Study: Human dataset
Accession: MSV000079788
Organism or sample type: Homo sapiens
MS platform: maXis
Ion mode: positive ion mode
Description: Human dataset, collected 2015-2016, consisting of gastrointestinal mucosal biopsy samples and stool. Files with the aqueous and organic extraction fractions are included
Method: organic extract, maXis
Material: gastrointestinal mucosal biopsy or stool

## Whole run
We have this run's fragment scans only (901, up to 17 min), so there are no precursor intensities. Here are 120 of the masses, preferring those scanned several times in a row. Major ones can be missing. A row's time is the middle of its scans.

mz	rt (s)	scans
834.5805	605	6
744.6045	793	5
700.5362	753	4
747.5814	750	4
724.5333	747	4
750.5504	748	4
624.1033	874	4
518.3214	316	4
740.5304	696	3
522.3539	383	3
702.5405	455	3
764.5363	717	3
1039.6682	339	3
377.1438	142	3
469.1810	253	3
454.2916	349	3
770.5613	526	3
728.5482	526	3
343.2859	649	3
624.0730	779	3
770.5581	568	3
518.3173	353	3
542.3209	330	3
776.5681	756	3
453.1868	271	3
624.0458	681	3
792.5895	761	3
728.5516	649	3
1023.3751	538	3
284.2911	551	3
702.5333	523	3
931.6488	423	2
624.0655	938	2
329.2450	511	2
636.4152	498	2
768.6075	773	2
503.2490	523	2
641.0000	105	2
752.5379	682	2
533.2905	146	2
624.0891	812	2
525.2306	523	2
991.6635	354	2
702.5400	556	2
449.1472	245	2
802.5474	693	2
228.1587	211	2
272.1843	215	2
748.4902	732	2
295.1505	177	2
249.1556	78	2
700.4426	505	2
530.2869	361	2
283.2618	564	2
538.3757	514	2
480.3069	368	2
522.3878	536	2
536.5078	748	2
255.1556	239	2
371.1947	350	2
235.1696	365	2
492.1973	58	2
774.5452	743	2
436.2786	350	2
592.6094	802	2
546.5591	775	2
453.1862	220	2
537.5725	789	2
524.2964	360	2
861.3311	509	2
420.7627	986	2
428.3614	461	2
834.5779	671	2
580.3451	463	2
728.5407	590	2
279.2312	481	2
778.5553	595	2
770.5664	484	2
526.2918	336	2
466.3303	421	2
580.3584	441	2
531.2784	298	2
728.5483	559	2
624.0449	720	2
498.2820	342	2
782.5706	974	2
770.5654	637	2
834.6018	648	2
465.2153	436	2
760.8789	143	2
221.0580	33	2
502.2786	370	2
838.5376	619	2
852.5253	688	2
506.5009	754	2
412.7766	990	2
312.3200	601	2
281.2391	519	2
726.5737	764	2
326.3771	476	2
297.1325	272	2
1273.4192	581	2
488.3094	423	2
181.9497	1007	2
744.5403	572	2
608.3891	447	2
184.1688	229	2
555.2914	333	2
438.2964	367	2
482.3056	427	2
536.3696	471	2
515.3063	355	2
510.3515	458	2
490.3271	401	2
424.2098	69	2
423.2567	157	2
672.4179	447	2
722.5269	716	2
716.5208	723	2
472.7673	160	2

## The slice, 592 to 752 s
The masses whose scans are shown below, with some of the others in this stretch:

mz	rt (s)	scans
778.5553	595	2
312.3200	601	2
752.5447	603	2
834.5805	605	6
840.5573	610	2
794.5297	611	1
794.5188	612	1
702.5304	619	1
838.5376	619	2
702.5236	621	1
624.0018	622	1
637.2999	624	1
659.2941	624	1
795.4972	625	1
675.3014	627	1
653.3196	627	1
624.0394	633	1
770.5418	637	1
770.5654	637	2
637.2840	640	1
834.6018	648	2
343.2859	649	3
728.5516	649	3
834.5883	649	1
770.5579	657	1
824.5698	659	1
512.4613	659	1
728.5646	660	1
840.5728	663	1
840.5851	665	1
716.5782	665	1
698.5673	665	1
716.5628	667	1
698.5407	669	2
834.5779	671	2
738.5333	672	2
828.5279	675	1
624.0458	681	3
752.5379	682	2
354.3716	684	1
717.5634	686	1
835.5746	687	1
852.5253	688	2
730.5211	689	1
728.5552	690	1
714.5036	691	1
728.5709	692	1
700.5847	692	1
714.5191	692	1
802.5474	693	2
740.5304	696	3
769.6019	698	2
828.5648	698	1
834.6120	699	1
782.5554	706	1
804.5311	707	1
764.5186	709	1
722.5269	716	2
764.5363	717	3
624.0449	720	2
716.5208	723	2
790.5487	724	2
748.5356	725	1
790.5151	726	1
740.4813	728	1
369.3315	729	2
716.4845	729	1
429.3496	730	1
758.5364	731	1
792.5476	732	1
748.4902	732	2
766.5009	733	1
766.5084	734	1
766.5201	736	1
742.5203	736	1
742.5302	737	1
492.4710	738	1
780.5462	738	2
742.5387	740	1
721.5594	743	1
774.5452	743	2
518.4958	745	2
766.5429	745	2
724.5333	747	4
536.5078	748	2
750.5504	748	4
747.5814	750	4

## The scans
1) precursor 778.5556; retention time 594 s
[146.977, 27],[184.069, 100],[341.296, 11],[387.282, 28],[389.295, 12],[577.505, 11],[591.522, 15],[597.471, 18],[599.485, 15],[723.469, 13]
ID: Tentative composition C41H81NO10P+.

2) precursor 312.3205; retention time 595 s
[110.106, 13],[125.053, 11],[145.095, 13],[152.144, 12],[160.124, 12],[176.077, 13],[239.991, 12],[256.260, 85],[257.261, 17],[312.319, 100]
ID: No confident formula. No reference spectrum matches.

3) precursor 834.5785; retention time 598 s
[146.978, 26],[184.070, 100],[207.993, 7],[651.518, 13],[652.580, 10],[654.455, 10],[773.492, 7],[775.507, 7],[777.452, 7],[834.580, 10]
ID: Tentative composition C44H85NO11P+. This scan alone may not settle the call.

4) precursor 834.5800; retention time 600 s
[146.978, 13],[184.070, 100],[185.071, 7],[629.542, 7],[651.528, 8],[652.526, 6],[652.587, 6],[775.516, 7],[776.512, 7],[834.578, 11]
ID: A weak lead: PC 36:2;O3, C44H84NO11P, [M+H]+. This scan alone may not settle the call. (p = 0.70)

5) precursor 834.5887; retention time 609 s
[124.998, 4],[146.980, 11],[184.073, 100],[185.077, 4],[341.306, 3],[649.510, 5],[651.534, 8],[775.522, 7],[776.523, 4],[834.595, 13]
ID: Tentative composition C48H85NO8P+. (p = 0.59)

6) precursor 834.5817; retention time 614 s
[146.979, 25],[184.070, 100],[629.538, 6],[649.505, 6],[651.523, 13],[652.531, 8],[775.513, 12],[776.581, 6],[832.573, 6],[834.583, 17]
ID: A weak lead: PC 36:2;O3, C44H84NO11P, [M+H]+. This scan alone may not settle the call. (p = 0.70)

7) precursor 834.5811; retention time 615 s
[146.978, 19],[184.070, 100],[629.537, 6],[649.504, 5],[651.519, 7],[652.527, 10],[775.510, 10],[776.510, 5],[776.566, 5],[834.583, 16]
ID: Tentative composition C44H85NO11P+. This scan alone may not settle the call.

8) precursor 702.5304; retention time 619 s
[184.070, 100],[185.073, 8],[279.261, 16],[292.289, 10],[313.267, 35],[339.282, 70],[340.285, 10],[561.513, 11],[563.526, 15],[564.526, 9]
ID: Mass differences fit C2H8NO4P to 561.513. No confident formula. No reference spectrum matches.

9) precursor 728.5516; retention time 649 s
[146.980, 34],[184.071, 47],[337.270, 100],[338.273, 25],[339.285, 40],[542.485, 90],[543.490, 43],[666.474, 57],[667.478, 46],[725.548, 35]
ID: Composition C41H79NO7P+; not identified further. (p = 0.98) Likely class: Glycerophospholipids. This scan alone may not settle the call.

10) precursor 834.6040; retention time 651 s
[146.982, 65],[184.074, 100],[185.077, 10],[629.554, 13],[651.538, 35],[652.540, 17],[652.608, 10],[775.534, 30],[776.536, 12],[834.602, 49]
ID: Mass differences fit C3H9N to 775.534. A weak lead: PC 40:6, C48H84NO8P, [M+H]+. This scan alone may not settle the call. (p = 0.65)

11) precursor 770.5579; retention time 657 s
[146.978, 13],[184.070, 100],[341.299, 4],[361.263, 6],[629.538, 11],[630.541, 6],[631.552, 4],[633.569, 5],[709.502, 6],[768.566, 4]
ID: Mass differences fit C2H8NO4P to 629.538. Tentative composition C43H81NO8P+. This scan alone may not settle the call.

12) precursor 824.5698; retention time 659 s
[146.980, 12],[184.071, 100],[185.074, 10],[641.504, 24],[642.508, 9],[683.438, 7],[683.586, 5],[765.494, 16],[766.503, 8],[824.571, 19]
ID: Mass differences fit C3H9N to 765.494. No confident formula. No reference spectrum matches. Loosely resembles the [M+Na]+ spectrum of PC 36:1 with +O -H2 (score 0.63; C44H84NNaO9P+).

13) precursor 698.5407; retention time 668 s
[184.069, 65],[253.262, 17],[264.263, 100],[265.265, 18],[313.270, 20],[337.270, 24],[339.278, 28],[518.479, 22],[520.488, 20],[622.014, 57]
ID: Mass differences fit C6H12O6 to 518.479. No confident formula. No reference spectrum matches.

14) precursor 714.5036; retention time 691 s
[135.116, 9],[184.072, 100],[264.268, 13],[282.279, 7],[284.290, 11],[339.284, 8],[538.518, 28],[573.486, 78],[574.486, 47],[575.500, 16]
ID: Composition C39H73NO8P+; not identified further. (p = 1.00)

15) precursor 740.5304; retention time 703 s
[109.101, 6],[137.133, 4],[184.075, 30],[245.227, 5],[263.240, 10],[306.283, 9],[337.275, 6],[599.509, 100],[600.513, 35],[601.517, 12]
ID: Mass differences fit C2H8NO4P to 599.509. Fragments with one fitting formula: 109.101 C8H13+. No confident formula. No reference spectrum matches.

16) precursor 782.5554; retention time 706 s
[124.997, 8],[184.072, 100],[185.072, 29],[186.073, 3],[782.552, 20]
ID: Tentative composition C42H82NNaO8P+. This ion alone may not settle the call. (p = 0.67)

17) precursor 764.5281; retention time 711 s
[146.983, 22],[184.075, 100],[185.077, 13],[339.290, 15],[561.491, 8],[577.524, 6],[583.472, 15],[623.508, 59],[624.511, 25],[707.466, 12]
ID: Mass differences fit C2H8NO4P to 623.508. Tentative composition C43H75NO8P+. (p = 0.88) Likely class: Glycerophospholipids. This scan alone may not settle the call.

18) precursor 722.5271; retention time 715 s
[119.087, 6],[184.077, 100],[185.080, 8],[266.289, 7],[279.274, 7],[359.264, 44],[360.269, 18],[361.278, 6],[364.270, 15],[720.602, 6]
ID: Tentative composition C38H77NO9P+.

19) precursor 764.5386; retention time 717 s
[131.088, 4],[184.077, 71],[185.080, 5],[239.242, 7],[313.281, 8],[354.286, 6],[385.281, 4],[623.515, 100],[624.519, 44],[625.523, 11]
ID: Mass differences fit C2H8NO4P to 623.515. Tentative composition C40H79NO10P+. The call may need more than this one scan. (p = 0.63)

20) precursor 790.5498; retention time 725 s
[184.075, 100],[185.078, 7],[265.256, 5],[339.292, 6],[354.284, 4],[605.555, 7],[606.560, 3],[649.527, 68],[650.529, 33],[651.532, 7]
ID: Mass differences fit C2H8NO4P to 649.527. Tentative composition C42H81NO10P+. (p = 0.59)

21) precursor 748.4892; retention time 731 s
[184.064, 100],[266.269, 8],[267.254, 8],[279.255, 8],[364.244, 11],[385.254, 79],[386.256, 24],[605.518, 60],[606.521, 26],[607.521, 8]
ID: Tentative composition C42H71NO8P+. (p = 0.50)

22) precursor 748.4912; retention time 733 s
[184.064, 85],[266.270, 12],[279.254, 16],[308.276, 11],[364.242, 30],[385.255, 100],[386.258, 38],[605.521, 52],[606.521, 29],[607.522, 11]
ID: Tentative composition C42H71NO8P+. (p = 0.50)

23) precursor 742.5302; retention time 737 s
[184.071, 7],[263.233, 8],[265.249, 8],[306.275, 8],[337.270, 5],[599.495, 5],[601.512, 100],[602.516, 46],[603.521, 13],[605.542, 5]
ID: Mass differences fit C2H8NO4P to 601.512. Tentative composition C41H77NO8P+. This scan alone may not settle the call. (p = 0.62)

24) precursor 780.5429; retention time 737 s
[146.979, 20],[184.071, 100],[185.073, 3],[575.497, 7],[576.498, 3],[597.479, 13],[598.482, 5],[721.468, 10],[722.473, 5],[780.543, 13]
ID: Mass differences fit C3H9N to 721.468. Tentative composition C42H80NNaO8P+. (p = 0.62)

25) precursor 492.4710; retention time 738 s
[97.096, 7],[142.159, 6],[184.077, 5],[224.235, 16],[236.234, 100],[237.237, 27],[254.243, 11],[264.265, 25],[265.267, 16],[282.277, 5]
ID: A weak lead: Cer 32:1;O2, C32H63NO3, [M+H-H2O]+. This scan alone may not settle the call. (p = 0.63)

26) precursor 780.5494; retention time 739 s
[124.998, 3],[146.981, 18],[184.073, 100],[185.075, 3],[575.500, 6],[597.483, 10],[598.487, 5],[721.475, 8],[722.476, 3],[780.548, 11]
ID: Tentative composition C42H80NNaO8P+. (p = 0.62) Likely class: Glycerophospholipids.

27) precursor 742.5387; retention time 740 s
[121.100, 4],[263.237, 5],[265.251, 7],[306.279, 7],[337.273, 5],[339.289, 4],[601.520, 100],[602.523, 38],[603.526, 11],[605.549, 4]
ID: [M+H]+ of PE 36:3, C41H76NO8P (rule-based lipid annotation). Sum composition; the individual chains are not resolved.

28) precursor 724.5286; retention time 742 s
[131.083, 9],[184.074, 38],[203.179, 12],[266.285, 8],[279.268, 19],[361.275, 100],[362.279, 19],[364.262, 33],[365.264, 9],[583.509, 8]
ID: Composition C41H75NO7P+; not identified further. (p = 0.93) Likely class: Glycerophospholipids. This scan alone may not settle the call.

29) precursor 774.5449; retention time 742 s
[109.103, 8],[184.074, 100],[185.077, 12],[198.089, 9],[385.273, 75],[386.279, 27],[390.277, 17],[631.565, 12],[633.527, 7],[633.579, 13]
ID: Composition C45H77NO7P+; not identified further. (p = 0.99)

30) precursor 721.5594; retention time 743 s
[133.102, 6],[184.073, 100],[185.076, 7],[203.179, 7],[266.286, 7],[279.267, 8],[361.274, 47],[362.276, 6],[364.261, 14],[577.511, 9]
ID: Ranked ion formulas (unconfirmed): C43H77O8+, score 0.38. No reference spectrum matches.

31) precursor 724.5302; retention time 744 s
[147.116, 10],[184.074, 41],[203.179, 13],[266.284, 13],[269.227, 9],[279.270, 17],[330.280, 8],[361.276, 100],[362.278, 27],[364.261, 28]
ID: Tentative composition C41H75NO7P+. This scan alone may not settle the call. (p = 0.68)

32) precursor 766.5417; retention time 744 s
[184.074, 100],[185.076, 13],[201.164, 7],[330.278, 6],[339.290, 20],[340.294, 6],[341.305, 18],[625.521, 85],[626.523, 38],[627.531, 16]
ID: Mass differences fit C2H8NO4P to 625.521. Tentative composition C43H77NO8P+. This scan alone may not settle the call. (p = 0.83)

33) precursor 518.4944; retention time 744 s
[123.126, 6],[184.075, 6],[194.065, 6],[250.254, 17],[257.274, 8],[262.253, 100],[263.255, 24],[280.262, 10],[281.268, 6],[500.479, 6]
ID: A weak lead: Cer 34:2;O2, C34H65NO3, [M+H-H2O]+. (p = 0.61)

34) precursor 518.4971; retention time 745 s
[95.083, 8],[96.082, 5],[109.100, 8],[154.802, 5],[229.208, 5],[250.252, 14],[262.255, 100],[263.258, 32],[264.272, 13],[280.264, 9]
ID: Composition C34H64NO2+; not identified further. This scan alone may not settle the call.

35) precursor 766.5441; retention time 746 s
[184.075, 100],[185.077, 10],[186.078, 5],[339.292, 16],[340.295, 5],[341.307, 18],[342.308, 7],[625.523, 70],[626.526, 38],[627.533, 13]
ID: Mass differences fit C2H8NO4P to 625.523. Tentative composition C43H77NO8P+. This scan alone may not settle the call. (p = 0.83)

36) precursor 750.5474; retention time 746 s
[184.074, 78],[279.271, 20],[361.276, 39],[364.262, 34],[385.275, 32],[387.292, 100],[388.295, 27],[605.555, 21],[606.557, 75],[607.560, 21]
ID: Tentative composition C43H77NO7P+. (p = 0.59) Likely class: Glycerophospholipids.

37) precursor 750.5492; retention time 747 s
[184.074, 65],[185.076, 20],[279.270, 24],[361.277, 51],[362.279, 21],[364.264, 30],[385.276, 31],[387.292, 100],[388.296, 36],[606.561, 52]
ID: Tentative composition C43H77NO7P+. This scan alone may not settle the call. (p = 0.82)

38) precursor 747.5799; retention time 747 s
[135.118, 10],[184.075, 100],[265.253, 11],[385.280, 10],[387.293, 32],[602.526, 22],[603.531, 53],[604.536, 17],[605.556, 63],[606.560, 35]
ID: Mass differences fit C2H8NO4P to 606.560. No confident formula. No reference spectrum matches.

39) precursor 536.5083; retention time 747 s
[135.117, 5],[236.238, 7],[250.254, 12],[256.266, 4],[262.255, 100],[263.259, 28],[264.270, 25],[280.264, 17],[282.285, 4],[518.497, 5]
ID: Elutes with scan 33, and together they fit one molecule, C34H65NO3, as [M+H-H2O]+ there and [M+H]+ here. The ion is then C34H66NO3+.

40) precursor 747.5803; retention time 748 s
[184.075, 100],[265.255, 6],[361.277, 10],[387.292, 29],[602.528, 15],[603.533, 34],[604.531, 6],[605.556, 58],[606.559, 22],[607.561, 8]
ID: No confident formula. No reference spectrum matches.

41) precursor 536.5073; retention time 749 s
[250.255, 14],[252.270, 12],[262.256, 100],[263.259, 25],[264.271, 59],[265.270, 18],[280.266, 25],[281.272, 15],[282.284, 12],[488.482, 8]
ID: Appears at about the same time as scan 33, and the two masses fit one molecule, C34H65NO3, as [M+H-H2O]+ there and [M+H]+ here. The ion is then C34H66NO3+.

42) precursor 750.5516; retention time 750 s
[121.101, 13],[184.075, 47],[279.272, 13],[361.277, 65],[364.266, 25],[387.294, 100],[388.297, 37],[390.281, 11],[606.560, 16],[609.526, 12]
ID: Mass differences fit C2H8NO4P to 609.526. Ranked ion formulas (unconfirmed): C43H76NO9+, score 0.16. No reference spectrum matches.

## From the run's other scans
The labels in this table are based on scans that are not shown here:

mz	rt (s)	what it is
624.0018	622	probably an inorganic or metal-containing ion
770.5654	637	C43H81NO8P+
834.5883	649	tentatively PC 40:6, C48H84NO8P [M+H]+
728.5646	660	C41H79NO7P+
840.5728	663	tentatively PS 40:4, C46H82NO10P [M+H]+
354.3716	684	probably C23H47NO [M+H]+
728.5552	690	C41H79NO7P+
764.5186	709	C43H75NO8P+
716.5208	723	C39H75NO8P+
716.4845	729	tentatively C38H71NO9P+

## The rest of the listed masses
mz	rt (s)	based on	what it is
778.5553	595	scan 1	tentatively C41H81NO10P+
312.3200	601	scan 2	unknown
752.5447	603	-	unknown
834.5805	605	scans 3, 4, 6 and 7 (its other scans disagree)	tentatively PC 36:2;O3, C44H84NO11P [M+H]+
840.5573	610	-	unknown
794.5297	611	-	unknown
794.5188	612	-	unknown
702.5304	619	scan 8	unknown
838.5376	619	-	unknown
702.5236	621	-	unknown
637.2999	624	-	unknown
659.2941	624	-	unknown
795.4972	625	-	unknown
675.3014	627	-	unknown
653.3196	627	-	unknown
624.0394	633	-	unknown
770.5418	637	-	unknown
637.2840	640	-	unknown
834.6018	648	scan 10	tentatively PC 40:6, C48H84NO8P [M+H]+
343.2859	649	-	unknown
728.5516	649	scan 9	probably C41H79NO7P+
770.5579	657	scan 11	tentatively C43H81NO8P+
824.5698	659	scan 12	unknown
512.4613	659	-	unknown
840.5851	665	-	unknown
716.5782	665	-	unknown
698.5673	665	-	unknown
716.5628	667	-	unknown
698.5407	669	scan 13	unknown
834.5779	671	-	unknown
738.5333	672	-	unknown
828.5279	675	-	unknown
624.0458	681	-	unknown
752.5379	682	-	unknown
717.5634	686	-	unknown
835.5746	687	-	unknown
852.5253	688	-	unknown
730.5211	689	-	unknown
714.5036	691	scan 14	C39H73NO8P+
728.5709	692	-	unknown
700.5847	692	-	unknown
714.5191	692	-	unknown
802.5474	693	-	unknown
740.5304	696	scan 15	unknown
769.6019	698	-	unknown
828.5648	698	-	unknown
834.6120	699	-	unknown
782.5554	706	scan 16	tentatively C42H82NNaO8P+
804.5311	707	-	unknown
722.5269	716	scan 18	tentatively C38H77NO9P+
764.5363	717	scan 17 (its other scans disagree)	tentatively C43H75NO8P+
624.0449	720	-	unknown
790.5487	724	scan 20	tentatively C42H81NO10P+
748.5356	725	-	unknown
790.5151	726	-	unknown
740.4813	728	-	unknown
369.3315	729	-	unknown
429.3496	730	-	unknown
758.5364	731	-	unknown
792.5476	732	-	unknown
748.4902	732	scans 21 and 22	tentatively C42H71NO8P+
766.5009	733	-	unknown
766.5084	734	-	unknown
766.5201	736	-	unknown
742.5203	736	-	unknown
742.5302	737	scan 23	tentatively C41H77NO8P+
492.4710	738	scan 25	tentatively Cer 32:1;O2, C32H63NO3 [M+H-H2O]+
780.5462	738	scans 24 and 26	tentatively C42H80NNaO8P+
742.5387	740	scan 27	PE 36:3, C41H76NO8P [M+H]+
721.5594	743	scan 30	unknown
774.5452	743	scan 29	C45H77NO7P+
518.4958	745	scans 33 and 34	tentatively Cer 34:2;O2, C34H65NO3 [M+H-H2O]+
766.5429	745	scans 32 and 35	tentatively C43H77NO8P+
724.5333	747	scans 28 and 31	probably C41H75NO7P+
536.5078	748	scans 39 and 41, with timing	probably [M+H]+ of the molecule that gives 518.4958 (tentatively Cer 34:2;O2)
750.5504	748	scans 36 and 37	tentatively C43H77NO7P+
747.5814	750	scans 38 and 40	unknown

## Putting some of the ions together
- At 745 s, 2 masses probably come from one molecule, tentatively Cer 34:2;O2 (C34H65NO3): 518.4958 [M+H-H2O]+ and 536.5078 [M+H]+.